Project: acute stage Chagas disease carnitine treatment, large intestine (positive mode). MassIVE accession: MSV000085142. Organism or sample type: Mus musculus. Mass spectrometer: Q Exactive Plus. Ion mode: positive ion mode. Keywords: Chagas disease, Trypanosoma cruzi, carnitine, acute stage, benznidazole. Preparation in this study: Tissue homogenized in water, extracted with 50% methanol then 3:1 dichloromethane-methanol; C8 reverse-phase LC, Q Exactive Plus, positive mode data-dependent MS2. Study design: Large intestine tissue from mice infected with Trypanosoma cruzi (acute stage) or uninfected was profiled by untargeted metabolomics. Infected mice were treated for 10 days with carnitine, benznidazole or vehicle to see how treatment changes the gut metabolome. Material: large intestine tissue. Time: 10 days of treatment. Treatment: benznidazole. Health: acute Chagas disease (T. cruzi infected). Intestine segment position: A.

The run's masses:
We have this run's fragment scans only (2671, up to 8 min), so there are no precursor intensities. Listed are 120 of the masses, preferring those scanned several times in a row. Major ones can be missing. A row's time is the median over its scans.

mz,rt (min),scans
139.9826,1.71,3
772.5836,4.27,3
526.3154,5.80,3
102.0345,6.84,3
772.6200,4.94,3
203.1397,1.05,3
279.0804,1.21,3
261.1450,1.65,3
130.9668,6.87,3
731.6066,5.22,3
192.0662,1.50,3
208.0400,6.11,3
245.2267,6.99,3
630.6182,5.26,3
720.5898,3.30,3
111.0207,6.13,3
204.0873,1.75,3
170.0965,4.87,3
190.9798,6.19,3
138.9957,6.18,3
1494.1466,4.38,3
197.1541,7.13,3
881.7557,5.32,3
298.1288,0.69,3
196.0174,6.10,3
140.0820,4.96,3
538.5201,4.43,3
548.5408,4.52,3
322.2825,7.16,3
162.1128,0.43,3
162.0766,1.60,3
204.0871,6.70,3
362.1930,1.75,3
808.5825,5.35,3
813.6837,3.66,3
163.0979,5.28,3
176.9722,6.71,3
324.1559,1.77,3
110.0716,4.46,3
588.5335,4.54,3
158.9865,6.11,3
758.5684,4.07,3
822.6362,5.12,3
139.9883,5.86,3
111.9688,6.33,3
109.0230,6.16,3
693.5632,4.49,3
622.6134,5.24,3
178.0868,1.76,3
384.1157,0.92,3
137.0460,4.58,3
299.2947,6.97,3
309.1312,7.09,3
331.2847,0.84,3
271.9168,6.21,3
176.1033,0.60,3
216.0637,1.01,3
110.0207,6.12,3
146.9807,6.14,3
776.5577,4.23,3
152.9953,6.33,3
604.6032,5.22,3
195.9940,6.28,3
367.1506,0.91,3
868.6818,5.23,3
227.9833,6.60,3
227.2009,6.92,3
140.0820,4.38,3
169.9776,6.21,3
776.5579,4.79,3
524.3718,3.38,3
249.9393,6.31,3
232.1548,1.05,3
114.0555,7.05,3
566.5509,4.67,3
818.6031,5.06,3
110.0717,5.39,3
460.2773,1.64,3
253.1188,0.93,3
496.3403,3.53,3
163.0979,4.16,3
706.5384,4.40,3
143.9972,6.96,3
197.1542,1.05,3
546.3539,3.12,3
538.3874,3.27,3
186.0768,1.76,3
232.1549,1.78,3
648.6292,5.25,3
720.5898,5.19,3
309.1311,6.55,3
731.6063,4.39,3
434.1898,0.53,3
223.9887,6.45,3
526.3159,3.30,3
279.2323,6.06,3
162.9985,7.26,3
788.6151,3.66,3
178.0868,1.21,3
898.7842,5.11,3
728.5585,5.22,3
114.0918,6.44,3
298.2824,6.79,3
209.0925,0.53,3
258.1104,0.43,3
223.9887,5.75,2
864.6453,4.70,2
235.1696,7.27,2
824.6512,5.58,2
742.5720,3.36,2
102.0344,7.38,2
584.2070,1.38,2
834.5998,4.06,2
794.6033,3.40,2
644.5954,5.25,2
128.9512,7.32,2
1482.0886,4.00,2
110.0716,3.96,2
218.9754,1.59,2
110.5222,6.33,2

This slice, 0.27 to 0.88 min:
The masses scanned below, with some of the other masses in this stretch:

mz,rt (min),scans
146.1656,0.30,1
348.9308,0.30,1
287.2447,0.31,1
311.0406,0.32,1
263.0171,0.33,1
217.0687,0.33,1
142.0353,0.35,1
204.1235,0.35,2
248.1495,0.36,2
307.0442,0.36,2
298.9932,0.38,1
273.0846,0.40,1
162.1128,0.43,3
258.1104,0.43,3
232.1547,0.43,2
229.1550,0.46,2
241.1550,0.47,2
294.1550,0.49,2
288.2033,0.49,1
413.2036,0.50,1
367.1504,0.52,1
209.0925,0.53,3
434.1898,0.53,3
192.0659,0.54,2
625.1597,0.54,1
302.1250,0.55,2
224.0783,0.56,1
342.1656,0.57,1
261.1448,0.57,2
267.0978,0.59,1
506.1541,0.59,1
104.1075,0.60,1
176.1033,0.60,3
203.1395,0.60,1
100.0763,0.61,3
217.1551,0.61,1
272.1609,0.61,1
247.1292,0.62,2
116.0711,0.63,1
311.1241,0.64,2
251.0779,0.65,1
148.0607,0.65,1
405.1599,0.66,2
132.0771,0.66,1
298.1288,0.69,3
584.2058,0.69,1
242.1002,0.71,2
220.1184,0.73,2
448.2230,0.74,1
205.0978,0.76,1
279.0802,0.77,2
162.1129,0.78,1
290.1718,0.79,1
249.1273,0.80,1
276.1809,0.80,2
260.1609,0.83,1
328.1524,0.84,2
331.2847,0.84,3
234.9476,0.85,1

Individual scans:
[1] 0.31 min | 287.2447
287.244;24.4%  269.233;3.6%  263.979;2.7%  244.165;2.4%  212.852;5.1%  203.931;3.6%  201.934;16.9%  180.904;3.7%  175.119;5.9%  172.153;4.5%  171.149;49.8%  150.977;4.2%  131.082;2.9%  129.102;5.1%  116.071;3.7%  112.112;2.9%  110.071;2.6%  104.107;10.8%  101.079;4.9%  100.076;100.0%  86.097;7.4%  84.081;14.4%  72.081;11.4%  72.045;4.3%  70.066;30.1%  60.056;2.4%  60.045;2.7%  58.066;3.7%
[M+H]+ of C14H30N4O2; best candidate, uncertain: N1,N12-Diacetylspermine, CC(=O)NCCCNCCCCNCCCNC(C)=O. (p = 0.69).
Fragment ions:
- m/z 70.066 C4H8N+
- m/z 72.045 C3H6NO+
- m/z 72.081 C4H10N+
- m/z 84.081 C5H10N+
- m/z 86.097 C5H12N+
- m/z 100.076 C5H10NO+ (C9H21N3O lost)
- m/z 104.107 C5H14NO+ (C9H17N3O lost)
- m/z 129.102 C6H13N2O+ (C8H18N2O lost)
- m/z 171.149 C9H19N2O+ (C5H12N2O lost)
- m/z 175.119 C6H15N4O2+ (C8H16 lost)
- m/z 287.244 C14H31N4O2+ precursor
Candidates for C14H30N4O2 [M+H]+, with the chance of each:
- 0.69 N1,N12-Diacetylspermine, CC(=O)NCCCNCCCCNCCCNC(C)=O
- 0.31 other

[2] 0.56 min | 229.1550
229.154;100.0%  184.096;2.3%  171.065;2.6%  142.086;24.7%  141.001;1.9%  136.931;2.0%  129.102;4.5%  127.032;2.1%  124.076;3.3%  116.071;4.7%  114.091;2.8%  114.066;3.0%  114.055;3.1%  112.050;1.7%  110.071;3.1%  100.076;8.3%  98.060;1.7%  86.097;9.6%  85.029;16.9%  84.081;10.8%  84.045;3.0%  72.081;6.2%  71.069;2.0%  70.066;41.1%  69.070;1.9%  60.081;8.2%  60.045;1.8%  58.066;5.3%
Ion formula C11H21N2O3+; adduct and structure open. (p = 0.98).
Fragment ions:
- m/z 58.066 C3H8N+ (C8H13NO3 lost)
- m/z 60.045 C2H6NO+ (C9H15NO2 lost)
- m/z 60.081 C3H10N+ (C8H11NO3 lost)
- m/z 69.070 C5H9+ (C6H12N2O3 lost)
- m/z 70.066 C4H8N+ (C7H13NO3 lost)
- m/z 72.081 C4H10N+ (C7H11NO3 lost)
- m/z 84.045 C4H6NO+ (C7H15NO2 lost)
- m/z 84.081 C5H10N+ (C6H11NO3 lost)
- m/z 85.029 C4H5O2+ (C7H16N2O lost)
- m/z 86.097 C5H12N+ (C6H9NO3 lost)
- m/z 98.060 C5H8NO+ (C6H13NO2 lost)
- m/z 100.076 C5H10NO+ (C6H11NO2 lost)
- m/z 114.055 C5H8NO2+ (C6H13NO lost)
- m/z 114.091 C6H12NO+ (C5H9NO2 lost)
- m/z 116.071 C5H10NO2+ (C6H11NO lost)
- m/z 124.076 C7H10NO+ (C4H11NO2 lost)
- m/z 129.102 C6H13N2O+ (C5H8O2 lost)
- m/z 142.086 C7H12NO2+ (C4H9NO lost)
- m/z 229.154 C11H21N2O3+ precursor

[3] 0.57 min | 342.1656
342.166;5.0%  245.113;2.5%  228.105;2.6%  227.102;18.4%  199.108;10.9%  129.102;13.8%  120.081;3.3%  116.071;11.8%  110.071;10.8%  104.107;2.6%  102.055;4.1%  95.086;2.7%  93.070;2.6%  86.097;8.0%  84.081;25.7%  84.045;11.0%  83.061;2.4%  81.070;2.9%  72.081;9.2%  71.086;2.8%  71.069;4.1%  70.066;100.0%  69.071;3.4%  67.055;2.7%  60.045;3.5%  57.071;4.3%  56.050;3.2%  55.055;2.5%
Ion C15H24N3O6+, likely [M+H]+ of C15H23N3O6; structure open. (p = 0.99).
Fragment ions:
- m/z 57.071 C4H9+
- m/z 70.066 C4H8N+
- m/z 72.081 C4H10N+
- m/z 84.045 C4H6NO+
- m/z 84.081 C5H10N+
- m/z 86.097 C5H12N+
- m/z 102.055 C4H8NO2+
- m/z 110.071 C5H8N3+
- m/z 116.071 C5H10NO2+
- m/z 129.102 C6H13N2O+
- m/z 199.108 C9H15N2O3+ (C6H9NO3 lost)
- m/z 227.102 C10H15N2O4+ (C5H9NO2 lost)
- m/z 342.166 C15H24N3O6+ precursor
Candidates for C15H23N3O6 [M+H]+, with the chance of each:
- 0.07 Glu-Pro-Pro, NC(CCC(=O)O)C(=O)N1CCCC1C(=O)N1CCCC1C(=O)O
- 0.06 Pro-Glu-Pro, O=C(O)CCC(NC(=O)C1CCCN1)C(=O)N1CCCC1C(=O)O
- 0.87 other

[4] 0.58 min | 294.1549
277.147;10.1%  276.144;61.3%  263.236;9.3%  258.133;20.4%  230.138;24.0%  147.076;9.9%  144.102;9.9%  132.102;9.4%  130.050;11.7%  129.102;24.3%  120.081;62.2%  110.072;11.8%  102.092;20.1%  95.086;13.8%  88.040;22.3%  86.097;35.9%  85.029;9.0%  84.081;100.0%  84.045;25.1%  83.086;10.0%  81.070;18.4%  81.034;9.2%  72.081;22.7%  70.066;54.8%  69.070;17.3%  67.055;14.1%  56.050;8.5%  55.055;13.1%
Ion formula C12H24NO7+; adduct and structure open. (p = 0.98).
Fragment ions:
- m/z 55.055 C4H7+
- m/z 56.050 C3H6N+
- m/z 67.055 C5H7+
- m/z 69.070 C5H9+
- m/z 70.066 C4H8N+
- m/z 72.081 C4H10N+
- m/z 81.034 C5H5O+
- m/z 81.070 C6H9+
- m/z 83.086 C6H11+
- m/z 84.045 C4H6NO+
- m/z 84.081 C5H10N+
- m/z 85.029 C4H5O2+
- m/z 86.097 C5H12N+
- m/z 88.040 C3H6NO2+
- m/z 95.086 C7H11+ (C5H13NO7 lost)
- m/z 102.092 C5H12NO+ (C7H12O6 lost)
- m/z 120.081 C8H10N+
- m/z 130.050 C5H8NO3+ (C7H16O4 lost)
- m/z 132.102 C6H14NO2+ (C6H10O5 lost)
- m/z 144.102 C7H14NO2+ (C5H10O5 lost)
- m/z 230.138 C11H20NO4+ (CH2O2 + H2O lost)
- m/z 258.133 C12H20NO5+ (2 H2O lost)
- m/z 276.144 C12H22NO6+ (H2O lost)

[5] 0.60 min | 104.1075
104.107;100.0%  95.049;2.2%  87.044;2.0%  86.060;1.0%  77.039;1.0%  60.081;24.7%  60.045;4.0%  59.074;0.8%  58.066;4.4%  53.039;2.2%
Ion formula C5H14NO+; adduct and structure open. (p = 0.99). Class: Organonitrogen compounds. Possibly formed in the source.
Fragment ions:
- m/z 53.039 C4H5+
- m/z 58.066 C3H8N+ (C2H6O lost)
- m/z 60.045 C2H6NO+ (C3H8 lost)
- m/z 60.081 C3H10N+ (C2H4O lost)
- m/z 104.107 C5H14NO+ precursor

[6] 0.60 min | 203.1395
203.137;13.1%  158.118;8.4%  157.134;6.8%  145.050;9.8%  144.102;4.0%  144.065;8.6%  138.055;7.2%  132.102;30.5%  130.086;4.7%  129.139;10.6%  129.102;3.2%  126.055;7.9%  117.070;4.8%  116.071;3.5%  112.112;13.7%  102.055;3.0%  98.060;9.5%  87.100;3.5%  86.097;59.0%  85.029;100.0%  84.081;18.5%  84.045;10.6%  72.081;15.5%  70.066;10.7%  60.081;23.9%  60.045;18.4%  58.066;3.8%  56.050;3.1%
Ion C9H19N2O3+, likely [M+H]+ of C9H18N2O3; structure open. (p = 0.75).
Fragment ions:
- m/z 60.045 C2H6NO+ (C7H13NO2 lost)
- m/z 60.081 C3H10N+ (C6H9NO3 lost)
- m/z 70.066 C4H8N+ (C5H11NO3 lost)
- m/z 72.081 C4H10N+ (C5H9NO3 lost)
- m/z 84.045 C4H6NO+ (C5H13NO2 lost)
- m/z 84.081 C5H10N+ (C4H9NO3 lost)
- m/z 85.029 C4H5O2+ (C5H14N2O lost)
- m/z 86.097 C5H12N+ (C4H7NO3 lost)
- m/z 98.060 C5H8NO+ (C4H11NO2 lost)
- m/z 112.112 C7H14N+ (C2H5NO3 lost)
- m/z 126.055 C6H8NO2+
- m/z 129.139 C7H17N2+ (C2H2O3 lost)
- m/z 130.086 C6H12NO2+ (C3H7NO lost)
- m/z 132.102 C6H14NO2+ (C3H5NO lost)
- m/z 144.065 C6H10NO3+ (C3H9N lost)
- m/z 144.102 C7H14NO2+ (C2H5NO lost)
- m/z 157.134 C8H17N2O+ (CH2O2 lost)
- m/z 158.118 C8H16NO2+ (CH3NO lost)
- m/z 203.137 C9H19N2O3+ precursor

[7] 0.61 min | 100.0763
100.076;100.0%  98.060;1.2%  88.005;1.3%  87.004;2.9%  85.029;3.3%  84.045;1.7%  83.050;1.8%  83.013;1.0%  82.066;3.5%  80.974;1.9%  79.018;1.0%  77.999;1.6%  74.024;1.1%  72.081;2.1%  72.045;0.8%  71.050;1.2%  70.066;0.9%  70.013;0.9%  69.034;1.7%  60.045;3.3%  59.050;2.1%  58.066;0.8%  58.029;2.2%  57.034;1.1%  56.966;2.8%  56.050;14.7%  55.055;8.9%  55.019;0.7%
Ion formula C5H10NO+; adduct and structure open. (p = 0.92).
Fragment ions:
- m/z 55.019 C3H3O+ (C2H7N lost)
- m/z 55.055 C4H7+ (CH3NO lost)
- m/z 56.050 C3H6N+ (C2H4O lost)
- m/z 57.034 C3H5O+ (C2H5N lost)
- m/z 58.029 C2H4NO+ (C3H6 lost)
- m/z 58.066 C3H8N+ (C2H2O lost)
- m/z 59.050 C3H7O+ (C2H3N lost)
- m/z 60.045 C2H6NO+ (C3H4 lost)
- m/z 69.034 C4H5O+ (CH5N lost)
- m/z 70.066 C4H8N+ (CH2O lost)
- m/z 71.050 C4H7O+ (CH3N lost)
- m/z 72.045 C3H6NO+ (C2H4 lost)
- m/z 72.081 C4H10N+ (CO lost)
- m/z 82.066 C5H8N+ (H2O lost)
- m/z 83.050 C5H7O+ (NH3 lost)
- m/z 84.045 C4H6NO+ (CH4 lost)
- m/z 100.076 C5H10NO+ precursor
Candidates for C5H11NO2 [M+H-H2O]+, with the chance of each:
- 0.11 5-aminopentanoate, NCCCCC(=O)O
- 0.89 other

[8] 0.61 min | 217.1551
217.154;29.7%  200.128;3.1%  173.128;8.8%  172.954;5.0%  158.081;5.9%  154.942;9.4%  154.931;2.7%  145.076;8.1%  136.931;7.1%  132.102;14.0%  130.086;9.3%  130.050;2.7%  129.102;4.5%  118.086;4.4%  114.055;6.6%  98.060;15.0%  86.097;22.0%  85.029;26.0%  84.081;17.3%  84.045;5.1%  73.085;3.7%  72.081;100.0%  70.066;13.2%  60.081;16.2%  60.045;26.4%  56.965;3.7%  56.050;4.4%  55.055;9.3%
Ion C10H21N2O3+, likely [M+H]+ of C10H20N2O3; structure open. (p = 0.95).
Fragment ions:
- m/z 55.055 C4H7+ (C6H14N2O3 lost)
- m/z 56.050 C3H6N+ (C7H15NO3 lost)
- m/z 60.045 C2H6NO+ (C8H15NO2 lost)
- m/z 60.081 C3H10N+ (C7H11NO3 lost)
- m/z 70.066 C4H8N+ (C6H13NO3 lost)
- m/z 72.081 C4H10N+ (C6H11NO3 lost)
- m/z 84.045 C4H6NO+ (C6H15NO2 lost)
- m/z 84.081 C5H10N+ (C5H11NO3 lost)
- m/z 85.029 C4H5O2+ (C6H16N2O lost)
- m/z 86.097 C5H12N+ (C5H9NO3 lost)
- m/z 98.060 C5H8NO+ (C5H13NO2 lost)
- m/z 114.055 C5H8NO2+ (C5H13NO lost)
- m/z 118.086 C5H12NO2+ (C5H9NO lost)
- m/z 129.102 C6H13N2O+ (C4H8O2 lost)
- m/z 130.086 C6H12NO2+ (C4H9NO lost)
- m/z 132.102 C6H14NO2+ (C4H7NO lost)
- m/z 158.081 C7H12NO3+ (C3H9N lost)
- m/z 173.128 C8H17N2O2+ (C2H4O lost)
- m/z 217.154 C10H21N2O3+ precursor
Candidates for C10H20N2O3 [M+H]+, with the chance of each:
- 0.18 Valylvaline, CC(C)C(N)C(=O)NC(C(=O)O)C(C)C
- 0.04 2-(2-aminopentanoylamino)-3-methylbutanoic acid, CCCC(N)C(=O)NC(C(=O)O)C(C)C
- 0.78 other

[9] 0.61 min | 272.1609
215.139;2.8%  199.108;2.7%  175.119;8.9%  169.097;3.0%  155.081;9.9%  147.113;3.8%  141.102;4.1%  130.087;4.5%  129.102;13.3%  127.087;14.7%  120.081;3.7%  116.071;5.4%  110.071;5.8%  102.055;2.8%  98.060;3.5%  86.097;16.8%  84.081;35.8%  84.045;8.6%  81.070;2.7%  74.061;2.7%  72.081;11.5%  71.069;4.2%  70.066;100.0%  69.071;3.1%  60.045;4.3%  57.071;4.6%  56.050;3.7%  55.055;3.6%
Ion C12H22N3O4+, likely [M+H]+ of C12H21N3O4; structure open. (p = 0.96).
Fragment ions:
- m/z 57.071 C4H9+
- m/z 60.045 C2H6NO+
- m/z 70.066 C4H8N+
- m/z 72.081 C4H10N+
- m/z 84.045 C4H6NO+ (C8H16N2O3 lost)
- m/z 84.081 C5H10N+ (C7H12N2O4 lost)
- m/z 86.097 C5H12N+ (C7H10N2O4 lost)
- m/z 110.071 C5H8N3+ (C7H14O4 lost)
- m/z 116.071 C5H10NO2+ (C7H12N2O2 lost)
- m/z 127.087 C6H11N2O+ (C6H11NO3 lost)
- m/z 129.102 C6H13N2O+ (C6H9NO3 lost)
- m/z 130.087 C6H12NO2+ (C6H10N2O2 lost)
- m/z 141.102 C7H13N2O+ (C5H9NO3 lost)
- m/z 155.081 C7H11N2O2+ (C5H11NO2 lost)

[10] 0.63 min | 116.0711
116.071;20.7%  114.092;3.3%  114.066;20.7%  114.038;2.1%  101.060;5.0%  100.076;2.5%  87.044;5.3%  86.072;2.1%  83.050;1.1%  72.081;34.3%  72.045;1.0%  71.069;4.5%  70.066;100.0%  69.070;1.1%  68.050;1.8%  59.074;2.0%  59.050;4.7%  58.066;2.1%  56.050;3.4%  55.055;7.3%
Ion formula C5H10NO2+; adduct and structure open. Possibly formed in the source. (p = 1.00).
Fragment ions:
- m/z 55.055 C4H7+ (CH3NO2 lost)
- m/z 59.050 C3H7O+ (C2H3NO lost)
- m/z 70.066 C4H8N+ (CH2O2 lost)
- m/z 72.081 C4H10N+ (CO2 lost)
- m/z 87.044 C4H7O2+ (CH3N lost)
- m/z 116.071 C5H10NO2+ precursor

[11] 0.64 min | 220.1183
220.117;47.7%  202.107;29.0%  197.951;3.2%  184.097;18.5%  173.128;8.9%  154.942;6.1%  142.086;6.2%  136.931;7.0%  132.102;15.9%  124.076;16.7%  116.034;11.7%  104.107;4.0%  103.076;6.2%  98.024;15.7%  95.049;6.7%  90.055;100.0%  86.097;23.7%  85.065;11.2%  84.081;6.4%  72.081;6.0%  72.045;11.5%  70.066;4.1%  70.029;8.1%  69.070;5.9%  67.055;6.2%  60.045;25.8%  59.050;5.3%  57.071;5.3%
Level 3: C9H17NO5 | [M+H]+ | pantothenic acid or isomer | CC(C)(CO)C(O)C(=O)NCCC(=O)O.
Fragment ions:
- m/z 57.071 C4H9+ (C5H9NO5 lost)
- m/z 59.050 C3H7O+ (C6H11NO4 lost)
- m/z 67.055 C5H7+ (C4H11NO5 lost)
- m/z 69.070 C5H9+ (C4H9NO5 lost)
- m/z 70.029 C3H4NO+ (C6H14O4 lost)
- m/z 72.045 C3H6NO+ (C6H12O4 lost)
- m/z 85.065 C5H9O+ (C4H9NO4 lost)
- m/z 86.097 C5H12N+ (C4H6O5 lost)
- m/z 90.055 C3H8NO2+ (C6H10O3 lost)
- m/z 95.049 C6H7O+
- m/z 98.024 C4H4NO2+
- m/z 103.076 C5H11O2+ (C4H7NO3 lost)
- m/z 116.034 C4H6NO3+ (C5H12O2 lost)
- m/z 124.076 C7H10NO+
- m/z 142.086 C7H12NO2+ (C2H6O3 lost)
- m/z 184.097 C9H14NO3+ (2 H2O lost)
- m/z 202.107 C9H16NO4+ (H2O lost)
- m/z 220.117 C9H18NO5+ precursor

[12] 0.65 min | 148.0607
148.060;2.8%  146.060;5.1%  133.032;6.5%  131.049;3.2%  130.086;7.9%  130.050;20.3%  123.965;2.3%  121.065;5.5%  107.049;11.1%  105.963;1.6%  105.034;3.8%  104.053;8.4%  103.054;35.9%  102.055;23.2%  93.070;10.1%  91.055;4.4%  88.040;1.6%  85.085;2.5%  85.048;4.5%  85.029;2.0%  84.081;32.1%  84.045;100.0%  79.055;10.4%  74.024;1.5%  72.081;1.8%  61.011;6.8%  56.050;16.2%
Best structure, with high confidence: glutamic acid, NC(CCC(=O)O)C(=O)O (C5H9NO4, [M+H]+). (p = 0.96). Class: Carboxylic acids and derivatives.
Fragment ions:
- m/z 56.050 C3H6N+ (C2H4O4 lost)
- m/z 84.045 C4H6NO+ (CH2O2 + H2O lost)
- m/z 102.055 C4H8NO2+ (CH2O2 lost)
- m/z 130.050 C5H8NO3+ (H2O lost)
- m/z 148.060 C5H10NO4+ precursor
Candidates for C5H9NO4 [M+H]+, with the chance of each:
- 0.96 glutamic acid, NC(CCC(=O)O)C(=O)O
- 0.04 other

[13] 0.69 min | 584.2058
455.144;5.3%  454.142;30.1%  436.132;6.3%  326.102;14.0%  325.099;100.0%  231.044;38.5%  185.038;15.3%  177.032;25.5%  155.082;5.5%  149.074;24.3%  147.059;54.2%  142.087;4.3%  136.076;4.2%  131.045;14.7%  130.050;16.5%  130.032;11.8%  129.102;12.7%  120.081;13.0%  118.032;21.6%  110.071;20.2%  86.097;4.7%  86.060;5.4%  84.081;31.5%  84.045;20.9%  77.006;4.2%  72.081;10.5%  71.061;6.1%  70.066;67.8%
Ion C21H38N5O10S2+, likely [M+H]+ of C21H37N5O10S2; structure open. (p = 0.93).
Fragment ions:
- m/z 70.066 C4H8N+
- m/z 71.061 C3H7N2+
- m/z 72.081 C4H10N+
- m/z 77.006 C2H5OS+
- m/z 84.045 C4H6NO+
- m/z 84.081 C5H10N+
- m/z 86.060 C4H8NO+
- m/z 86.097 C5H12N+
- m/z 110.071 C5H8N3+
- m/z 118.032 C4H8NOS+
- m/z 120.081 C8H10N+
- m/z 129.102 C6H13N2O+
- m/z 130.032 C5H8NOS+
- m/z 130.050 C5H8NO3+
- m/z 131.045 C4H7N2O3+
- m/z 136.076 C8H10NO+
- m/z 142.087 C7H12NO2+
- m/z 147.059 C5H11N2OS+
- m/z 149.074 C5H13N2OS+
- m/z 155.082 C7H11N2O2+
Candidates for C21H37N5O10S2 [M+H]+, with the chance of each:
- 0.23 CC(C)(CO)C(O)C(=O)NCCC(=O)NCCSSCC(NC(=O)CCC(N)C(=O)O)C(=O)NCC(=O)O (in silico)
- 0.77 other

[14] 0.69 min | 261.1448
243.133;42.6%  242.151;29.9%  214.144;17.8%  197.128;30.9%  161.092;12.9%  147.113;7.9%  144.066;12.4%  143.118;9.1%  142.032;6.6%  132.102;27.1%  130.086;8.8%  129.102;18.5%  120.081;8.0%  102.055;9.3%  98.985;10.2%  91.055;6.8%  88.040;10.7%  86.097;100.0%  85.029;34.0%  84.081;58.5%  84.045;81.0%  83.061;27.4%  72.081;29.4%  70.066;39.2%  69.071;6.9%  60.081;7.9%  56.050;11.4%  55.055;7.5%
Ion C11H21N2O5+, likely [M+H]+ of C11H20N2O5; structure open. (p = 0.91). Class: Carboxylic acids and derivatives.
Fragment ions:
- m/z 55.055 C4H7+
- m/z 56.050 C3H6N+
- m/z 60.081 C3H10N+
- m/z 69.071 C5H9+ (C6H12N2O5 lost)
- m/z 70.066 C4H8N+ (C7H13NO5 lost)
- m/z 72.081 C4H10N+ (C7H11NO5 lost)
- m/z 83.061 C4H7N2+ (C7H14O5 lost)
- m/z 84.045 C4H6NO+ (C7H15NO4 lost)
- m/z 84.081 C5H10N+ (C6H11NO5 lost)
- m/z 85.029 C4H5O2+ (C7H16N2O3 lost)
- m/z 86.097 C5H12N+ (C6H9NO5 lost)
- m/z 88.040 C3H6NO2+ (C8H15NO3 lost)
- m/z 91.055 C7H7+
- m/z 102.055 C4H8NO2+ (C7H13NO3 lost)
- m/z 120.081 C8H10N+
- m/z 129.102 C6H13N2O+ (C5H8O4 lost)
- m/z 130.086 C6H12NO2+ (C5H9NO3 lost)
- m/z 132.102 C6H14NO2+ (C5H7NO3 lost)
- m/z 143.118 C7H15N2O+ (C4H6O4 lost)
- m/z 144.066 C6H10NO3+ (C5H11NO2 lost)
- m/z 147.113 C6H15N2O2+ (C5H6O3 lost)
- m/z 161.092 C6H13N2O3+ (C5H8O2 lost)
- m/z 197.128 C10H17N2O2+ (CH2O2 + H2O lost)
- m/z 243.133 C11H19N2O4+ (H2O lost)
Candidates for C11H20N2O5 [M+H]+, with the chance of each:
- 0.06 glutamylisoleucine, CCC(C)C(NC(=O)C(N)CCC(=O)O)C(=O)O
- 0.06 Glu-Leu, CC(C)CC(NC(=O)C(N)CCC(=O)O)C(=O)O
- 0.04 Leu-Glu, CC(C)CC(N)C(=O)NC(CCC(=O)O)C(=O)O
- 0.04 gamma-Glu-Ile, CCC(C)C(NC(=O)CCC(N)C(=O)O)C(=O)O
- 0.80 other

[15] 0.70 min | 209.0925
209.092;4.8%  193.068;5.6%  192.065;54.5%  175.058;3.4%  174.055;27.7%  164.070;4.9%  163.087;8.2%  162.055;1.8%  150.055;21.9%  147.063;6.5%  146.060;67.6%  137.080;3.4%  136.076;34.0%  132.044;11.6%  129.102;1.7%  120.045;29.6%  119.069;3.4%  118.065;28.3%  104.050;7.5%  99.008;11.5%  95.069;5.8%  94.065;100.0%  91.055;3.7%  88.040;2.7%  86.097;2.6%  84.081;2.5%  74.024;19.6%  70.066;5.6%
Level 2: Kynurenine | C10H12N2O3 | [M+H]+ | Nc1ccccc1C(=O)CC(N)C(=O)O.
Fragment ions:
- m/z 74.024 C2H4NO2+ (C8H9NO lost)
- m/z 88.040 C3H6NO2+ (C7H7NO lost)
- m/z 94.065 C6H8N+ (C4H5NO3 lost)
- m/z 99.008 C4H3O3+ (C6H10N2 lost)
- m/z 104.050 C7H6N+ (C3H7NO3 lost)
- m/z 118.065 C8H8N+ (C2H5NO3 lost)
- m/z 120.045 C7H6NO+ (C3H7NO2 lost)
- m/z 132.044 C8H6NO+ (C2H7NO2 lost)
- m/z 136.076 C8H10NO+ (C2H3NO2 lost)
- m/z 146.060 C9H8NO+ (CH5NO2 lost)
- m/z 150.055 C8H8NO2+ (C2H5NO lost)
- m/z 163.087 C9H11N2O+ (CH2O2 lost)
- m/z 164.070 C9H10NO2+ (CH3NO lost)
- m/z 174.055 C10H8NO2+ (H2O + NH3 lost)
- m/z 192.065 C10H10NO3+ (NH3 lost)
- m/z 209.092 C10H13N2O3+ precursor

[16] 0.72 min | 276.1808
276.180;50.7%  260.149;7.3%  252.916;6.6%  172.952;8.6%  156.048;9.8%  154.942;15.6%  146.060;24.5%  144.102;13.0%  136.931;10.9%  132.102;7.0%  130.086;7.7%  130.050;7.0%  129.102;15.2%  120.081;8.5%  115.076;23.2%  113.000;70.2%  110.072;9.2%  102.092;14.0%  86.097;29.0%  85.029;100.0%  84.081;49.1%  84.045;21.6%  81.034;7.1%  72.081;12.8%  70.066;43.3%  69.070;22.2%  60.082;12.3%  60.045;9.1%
CAR 6:0;O, C13H25NO5, [M+H]+; acylcarnitine by its class-specific fragments. The places of the oxygens and of any double bond are not determined.
Fragment ions:
- m/z 60.045 C2H6NO+
- m/z 60.082 C3H10N+
- m/z 69.070 C5H9+
- m/z 70.066 C4H8N+
- m/z 72.081 C4H10N+
- m/z 81.034 C5H5O+
- m/z 84.045 C4H6NO+ (C9H20O4 lost)
- m/z 84.081 C5H10N+ (C8H16O5 lost)
- m/z 85.029 C4H5O2+ (C9H21NO3 lost)
- m/z 86.097 C5H12N+ (C8H14O5 lost)
- m/z 102.092 C5H12NO+ (C8H14O4 lost)
- m/z 115.076 C6H11O2+ (C7H15NO3 lost)
- m/z 120.081 C8H10N+
- m/z 130.050 C5H8NO3+ (C8H18O2 lost)
- m/z 130.086 C6H12NO2+ (C7H14O3 lost)
- m/z 132.102 C6H14NO2+ (C7H12O3 lost)
- m/z 144.102 C7H14NO2+ (C6H12O3 lost)
- m/z 146.060 C9H8NO+
- m/z 260.149 C12H22NO5+ (CH4 lost)
- m/z 276.180 C13H26NO5+ precursor

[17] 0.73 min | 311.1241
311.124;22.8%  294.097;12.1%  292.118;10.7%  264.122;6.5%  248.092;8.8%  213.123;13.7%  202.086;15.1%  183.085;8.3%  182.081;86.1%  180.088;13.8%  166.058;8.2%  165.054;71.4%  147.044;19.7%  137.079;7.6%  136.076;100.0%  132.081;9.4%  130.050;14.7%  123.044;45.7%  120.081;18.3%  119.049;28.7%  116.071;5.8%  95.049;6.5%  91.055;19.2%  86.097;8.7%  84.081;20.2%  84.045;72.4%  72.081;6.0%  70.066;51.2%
[M+H]+ of C14H18N2O6. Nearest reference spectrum Glutamyltyrosine, C(N)(CCC(=O)NC(Cc1ccc(O)cc1)C(=O)O)C(=O)O; the fit is partial, so an isomer is as likely. The isomer alpha-Glutamyl-Tyrosine (NC(CCC(=O)O)C(=O)NC(Cc1ccc(O)cc1)C(=O)O) fits about as well.
Fragment ions:
- m/z 84.045 C4H6NO+
- m/z 91.055 C7H7+
- m/z 95.049 C6H7O+
- m/z 119.049 C8H7O+ (C6H12N2O5 lost)
- m/z 123.044 C7H7O2+ (C7H12N2O4 lost)
- m/z 130.050 C5H8NO3+ (C9H11NO3 lost)
- m/z 136.076 C8H10NO+ (C6H9NO5 lost)
- m/z 147.044 C9H7O2+ (C5H12N2O4 lost)
- m/z 165.054 C9H9O3+ (C5H10N2O3 lost)
- m/z 182.081 C9H12NO3+ (C5H7NO3 lost)
- m/z 202.086 C12H12NO2+ (C2H7NO4 lost)
- m/z 248.092 C13H14NO4+ (CH5NO2 lost)
- m/z 294.097 C14H16NO6+ (NH3 lost)
- m/z 311.124 C14H19N2O6+ precursor

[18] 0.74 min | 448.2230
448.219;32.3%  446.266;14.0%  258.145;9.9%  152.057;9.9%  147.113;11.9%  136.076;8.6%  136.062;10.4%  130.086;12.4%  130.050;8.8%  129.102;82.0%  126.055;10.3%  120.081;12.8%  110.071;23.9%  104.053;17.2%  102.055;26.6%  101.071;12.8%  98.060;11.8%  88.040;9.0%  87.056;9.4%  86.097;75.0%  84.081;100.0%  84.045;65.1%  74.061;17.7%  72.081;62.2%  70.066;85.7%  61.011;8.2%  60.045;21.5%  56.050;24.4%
Ion C18H34N5O6S+, likely [M+H]+ of C18H33N5O6S; structure open. This scan alone may not settle the call. (p = 0.84).
Fragment ions:
- m/z 56.050 C3H6N+
- m/z 60.045 C2H6NO+
- m/z 61.011 C2H5S+
- m/z 70.066 C4H8N+
- m/z 72.081 C4H10N+
- m/z 74.061 C3H8NO+
- m/z 84.045 C4H6NO+
- m/z 84.081 C5H10N+
- m/z 86.097 C5H12N+
- m/z 87.056 C3H7N2O+
- m/z 88.040 C3H6NO2+
- m/z 98.060 C5H8NO+
- m/z 101.071 C4H9N2O+
- m/z 102.055 C4H8NO2+
- m/z 104.053 C4H10NS+
- m/z 110.071 C5H8N3+
- m/z 120.081 C8H10N+
- m/z 126.055 C6H8NO2+
- m/z 129.102 C6H13N2O+
- m/z 130.050 C5H8NO3+
- m/z 130.086 C6H12NO2+
- m/z 136.076 C8H10NO+
- m/z 147.113 C6H15N2O2+
- m/z 258.145 C11H20N3O4+ (C7H14N2O2S lost)
- m/z 448.219 C18H34N5O6S+ precursor
Candidates for C18H33N5O6S [M+H]+, with the chance of each:
- 0.15 CSCCC(NC(C)=O)C(=O)NC(CCC(N)=O)C(=O)NC(CCCCN)C(=O)O (in silico)
- 0.85 other

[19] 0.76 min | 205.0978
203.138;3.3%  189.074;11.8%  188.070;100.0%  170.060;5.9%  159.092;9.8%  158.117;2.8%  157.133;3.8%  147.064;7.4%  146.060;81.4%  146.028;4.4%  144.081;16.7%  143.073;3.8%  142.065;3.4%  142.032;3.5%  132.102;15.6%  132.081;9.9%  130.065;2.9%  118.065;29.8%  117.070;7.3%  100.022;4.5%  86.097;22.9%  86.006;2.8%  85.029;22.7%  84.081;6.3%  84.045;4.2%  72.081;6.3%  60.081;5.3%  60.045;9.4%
C11H12N2O2, [M+H]+: Tryptophan or an isomer (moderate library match). NC(Cc1c[nH]c2ccccc12)C(=O)O Ambiguous: O=C(O)CNCc1c[nH]c2ccccc12 fits too.
Fragment ions:
- m/z 117.070 C9H9+ (C2H4N2O2 lost)
- m/z 118.065 C8H8N+ (C3H5NO2 lost)
- m/z 130.065 C9H8N+ (C2H5NO2 lost)
- m/z 132.081 C9H10N+ (C2H3NO2 lost)
- m/z 142.065 C10H8N+ (CH5NO2 lost)
- m/z 144.081 C10H10N+ (CH3NO2 lost)
- m/z 146.060 C9H8NO+ (C2H5NO lost)
- m/z 159.092 C10H11N2+ (CH2O2 lost)
- m/z 170.060 C11H8NO+ (H2O + NH3 lost)
- m/z 188.070 C11H10NO2+ (NH3 lost)

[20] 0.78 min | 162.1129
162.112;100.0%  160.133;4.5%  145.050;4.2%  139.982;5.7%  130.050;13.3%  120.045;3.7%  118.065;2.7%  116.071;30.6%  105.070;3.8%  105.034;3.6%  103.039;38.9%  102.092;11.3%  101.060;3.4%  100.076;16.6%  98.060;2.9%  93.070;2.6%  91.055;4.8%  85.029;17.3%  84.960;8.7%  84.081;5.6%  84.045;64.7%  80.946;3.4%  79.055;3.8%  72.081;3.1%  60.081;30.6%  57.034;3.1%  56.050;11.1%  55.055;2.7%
Ion formula C7H16NO3+; adduct and structure open. (p = 1.00).
Fragment ions:
- m/z 55.055 C4H7+ (C3H9NO3 lost)
- m/z 56.050 C3H6N+ (C4H10O3 lost)
- m/z 57.034 C3H5O+ (C4H11NO2 lost)
- m/z 60.081 C3H10N+ (C4H6O3 lost)
- m/z 72.081 C4H10N+ (C3H6O3 lost)
- m/z 79.055 C6H7+
- m/z 84.045 C4H6NO+
- m/z 84.081 C5H10N+ (C2H6O3 lost)
- m/z 85.029 C4H5O2+
- m/z 91.055 C7H7+
- m/z 98.060 C5H8NO+
- m/z 100.076 C5H10NO+ (C2H6O2 lost)
- m/z 101.060 C5H9O2+ (C2H7NO lost)
- m/z 102.092 C5H12NO+ (C2H4O2 lost)
- m/z 103.039 C4H7O3+ (C3H9N lost)
- m/z 116.071 C5H10NO2+ (C2H6O lost)
- m/z 162.112 C7H16NO3+ precursor

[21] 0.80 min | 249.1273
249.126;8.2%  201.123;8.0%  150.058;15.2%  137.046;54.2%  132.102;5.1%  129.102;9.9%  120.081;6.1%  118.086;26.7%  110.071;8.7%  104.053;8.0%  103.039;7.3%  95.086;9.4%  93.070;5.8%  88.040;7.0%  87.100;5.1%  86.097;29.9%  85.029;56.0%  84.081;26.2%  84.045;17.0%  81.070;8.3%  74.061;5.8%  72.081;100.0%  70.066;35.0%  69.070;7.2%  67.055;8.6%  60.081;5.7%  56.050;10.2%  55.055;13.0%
Ion C10H21N2O3S+, likely [M+H]+ of C10H20N2O3S; structure open. (p = 0.94).
Fragment ions:
- m/z 55.055 C4H7+ (C6H14N2O3S lost)
- m/z 56.050 C3H6N+ (C7H15NO3S lost)
- m/z 60.081 C3H10N+ (C7H11NO3S lost)
- m/z 67.055 C5H7+ (C5H14N2O3S lost)
- m/z 69.070 C5H9+ (C5H12N2O3S lost)
- m/z 70.066 C4H8N+ (C6H13NO3S lost)
- m/z 72.081 C4H10N+ (C6H11NO3S lost)
- m/z 74.061 C3H8NO+ (C7H13NO2S lost)
- m/z 81.070 C6H9+ (C4H12N2O3S lost)
- m/z 84.045 C4H6NO+ (C6H15NO2S lost)
- m/z 84.081 C5H10N+ (C5H11NO3S lost)
- m/z 85.029 C4H5O2+ (C6H16N2OS lost)
- m/z 86.097 C5H12N+ (C5H9NO3S lost)
- m/z 88.040 C3H6NO2+ (C7H15NOS lost)
- m/z 93.070 C7H9+
- m/z 95.086 C7H11+ (C3H10N2O3S lost)
- m/z 103.039 C4H7O3+ (C6H14N2S lost)
- m/z 104.053 C4H10NS+ (C6H11NO3 lost)
- m/z 118.086 C5H12NO2+ (C5H9NOS lost)
- m/z 120.081 C8H10N+
- m/z 129.102 C6H13N2O+ (C4H8O2S lost)
- m/z 132.102 C6H14NO2+ (C4H7NOS lost)
- m/z 150.058 C5H12NO2S+ (C5H9NO lost)
- m/z 201.123 C9H17N2O3+ (CH4S lost)
- m/z 249.126 C10H21N2O3S+ precursor

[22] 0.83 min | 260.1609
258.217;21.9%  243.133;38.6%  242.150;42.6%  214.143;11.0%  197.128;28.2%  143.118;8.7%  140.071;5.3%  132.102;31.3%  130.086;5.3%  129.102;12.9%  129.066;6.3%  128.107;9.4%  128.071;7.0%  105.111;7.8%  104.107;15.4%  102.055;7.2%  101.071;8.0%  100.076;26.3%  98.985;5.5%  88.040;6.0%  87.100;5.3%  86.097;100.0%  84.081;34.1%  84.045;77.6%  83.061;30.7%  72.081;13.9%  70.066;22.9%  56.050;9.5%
Ion C11H22N3O4+, likely [M+H]+ of C11H21N3O4; structure open. (p = 0.96). Class: Carboxylic acids and derivatives.
Fragment ions:
- m/z 56.050 C3H6N+
- m/z 70.066 C4H8N+ (C7H14N2O4 lost)
- m/z 72.081 C4H10N+ (C7H12N2O4 lost)
- m/z 83.061 C4H7N2+ (C7H15NO4 lost)
- m/z 84.045 C4H6NO+ (C7H16N2O3 lost)
- m/z 84.081 C5H10N+ (C6H12N2O4 lost)
- m/z 86.097 C5H12N+ (C6H10N2O4 lost)
- m/z 88.040 C3H6NO2+ (C8H16N2O2 lost)
- m/z 100.076 C5H10NO+ (C6H12N2O3 lost)
- m/z 101.071 C4H9N2O+ (C7H13NO3 lost)
- m/z 102.055 C4H8NO2+ (C7H14N2O2 lost)
- m/z 104.107 C5H14NO+ (C6H8N2O3 lost)
- m/z 128.071 C6H10NO2+ (C5H12N2O2 lost)
- m/z 128.107 C7H14NO+ (C4H8N2O3 lost)
- m/z 129.066 C5H9N2O2+ (C6H13NO2 lost)
- m/z 129.102 C6H13N2O+ (C5H9NO3 lost)
- m/z 130.086 C6H12NO2+ (C5H10N2O2 lost)
- m/z 132.102 C6H14NO2+ (C5H8N2O2 lost)
- m/z 140.071 C7H10NO2+ (C4H12N2O2 lost)
- m/z 143.118 C7H15N2O+ (C4H7NO3 lost)
- m/z 197.128 C10H17N2O2+ (CH5NO2 lost)
- m/z 242.150 C11H20N3O3+ (H2O lost)
- m/z 243.133 C11H19N2O4+ (NH3 lost)

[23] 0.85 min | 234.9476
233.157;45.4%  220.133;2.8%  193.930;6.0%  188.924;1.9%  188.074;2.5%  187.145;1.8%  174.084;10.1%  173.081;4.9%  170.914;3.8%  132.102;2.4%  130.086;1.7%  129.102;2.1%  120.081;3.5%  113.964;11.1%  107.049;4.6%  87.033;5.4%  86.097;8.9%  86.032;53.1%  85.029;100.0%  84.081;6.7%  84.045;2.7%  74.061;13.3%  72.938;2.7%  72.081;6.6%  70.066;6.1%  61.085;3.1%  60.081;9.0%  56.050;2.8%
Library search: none. Formula: undetermined.

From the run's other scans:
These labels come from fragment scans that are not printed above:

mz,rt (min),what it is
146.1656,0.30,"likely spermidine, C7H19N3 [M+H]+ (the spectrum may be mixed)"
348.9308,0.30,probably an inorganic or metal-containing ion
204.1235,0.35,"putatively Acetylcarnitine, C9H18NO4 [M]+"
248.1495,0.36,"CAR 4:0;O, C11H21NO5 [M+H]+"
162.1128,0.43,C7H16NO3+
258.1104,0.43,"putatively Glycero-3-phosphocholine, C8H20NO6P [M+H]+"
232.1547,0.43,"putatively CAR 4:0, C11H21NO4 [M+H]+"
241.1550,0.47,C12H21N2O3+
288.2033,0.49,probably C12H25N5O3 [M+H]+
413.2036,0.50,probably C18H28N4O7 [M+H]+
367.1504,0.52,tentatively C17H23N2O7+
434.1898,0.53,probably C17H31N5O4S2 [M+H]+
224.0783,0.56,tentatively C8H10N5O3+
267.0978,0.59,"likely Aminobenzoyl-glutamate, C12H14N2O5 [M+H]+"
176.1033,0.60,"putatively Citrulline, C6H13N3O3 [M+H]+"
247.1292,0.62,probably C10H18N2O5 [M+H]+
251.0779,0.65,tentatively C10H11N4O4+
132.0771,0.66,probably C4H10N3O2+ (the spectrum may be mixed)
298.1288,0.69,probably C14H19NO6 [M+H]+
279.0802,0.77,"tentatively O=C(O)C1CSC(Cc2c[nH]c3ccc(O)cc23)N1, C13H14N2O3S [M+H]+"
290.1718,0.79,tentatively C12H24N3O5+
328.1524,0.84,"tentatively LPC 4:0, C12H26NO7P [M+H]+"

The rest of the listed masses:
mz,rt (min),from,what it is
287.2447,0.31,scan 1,"tentatively N1,N12-Diacetylspermine, C14H30N4O2 [M+H]+"
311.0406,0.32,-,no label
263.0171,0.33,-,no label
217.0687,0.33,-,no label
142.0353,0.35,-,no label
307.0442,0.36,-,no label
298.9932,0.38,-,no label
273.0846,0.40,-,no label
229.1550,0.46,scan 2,C11H21N2O3+
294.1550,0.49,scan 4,C12H24NO7+
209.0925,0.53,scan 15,"putatively Kynurenine, C10H12N2O3 [M+H]+"
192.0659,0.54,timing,probably [M+H-NH3]+ of the molecule that gives 209.0925 (putatively Kynurenine)
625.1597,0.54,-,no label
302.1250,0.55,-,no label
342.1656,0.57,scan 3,probably C15H23N3O6 [M+H]+
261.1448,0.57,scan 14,probably C11H20N2O5 [M+H]+
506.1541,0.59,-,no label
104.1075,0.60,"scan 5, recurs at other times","C5H14NO+ (perhaps background, or a peak's tail)"
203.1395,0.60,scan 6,probably C9H18N2O3 [M+H]+
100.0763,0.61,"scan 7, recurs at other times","C5H10NO+ (perhaps background, or a peak's tail)"
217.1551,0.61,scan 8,probably C10H20N2O3 [M+H]+
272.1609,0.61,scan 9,probably C12H21N3O4 [M+H]+
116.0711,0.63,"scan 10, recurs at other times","C5H10NO2+ (perhaps background, or a peak's tail)"
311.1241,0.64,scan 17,"tentatively Glutamyltyrosine or an isomer, C14H18N2O6 [M+H]+"
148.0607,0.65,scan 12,"glutamic acid, C5H9NO4 [M+H]+"
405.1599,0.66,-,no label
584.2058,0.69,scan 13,probably C21H37N5O10S2 [M+H]+
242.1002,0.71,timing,probably [M+Na]+ of the molecule that gives 220.1184 (tentatively pantothenic acid or an isomer)
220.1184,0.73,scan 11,"tentatively pantothenic acid or an isomer, C9H17NO5 [M+H]+"
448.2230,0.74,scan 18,probably C18H33N5O6S [M+H]+
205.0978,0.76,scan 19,"tentatively Tryptophan or an isomer, C11H12N2O2 [M+H]+"
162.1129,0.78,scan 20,C7H16NO3+
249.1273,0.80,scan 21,probably C10H20N2O3S [M+H]+
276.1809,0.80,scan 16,"CAR 6:0;O, C13H25NO5 [M+H]+"
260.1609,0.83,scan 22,probably C11H21N3O4 [M+H]+
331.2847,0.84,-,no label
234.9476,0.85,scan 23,no label

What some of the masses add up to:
- At 0.53 min, 2 masses probably come from one molecule, putatively Kynurenine (C10H12N2O3): 209.0925 [M+H]+ and 192.0659 [M+H-NH3]+.
- At 0.73 min, 2 masses probably come from one molecule, tentatively pantothenic acid or an isomer (C9H17NO5): 220.1184 [M+H]+ and 242.1002 [M+Na]+.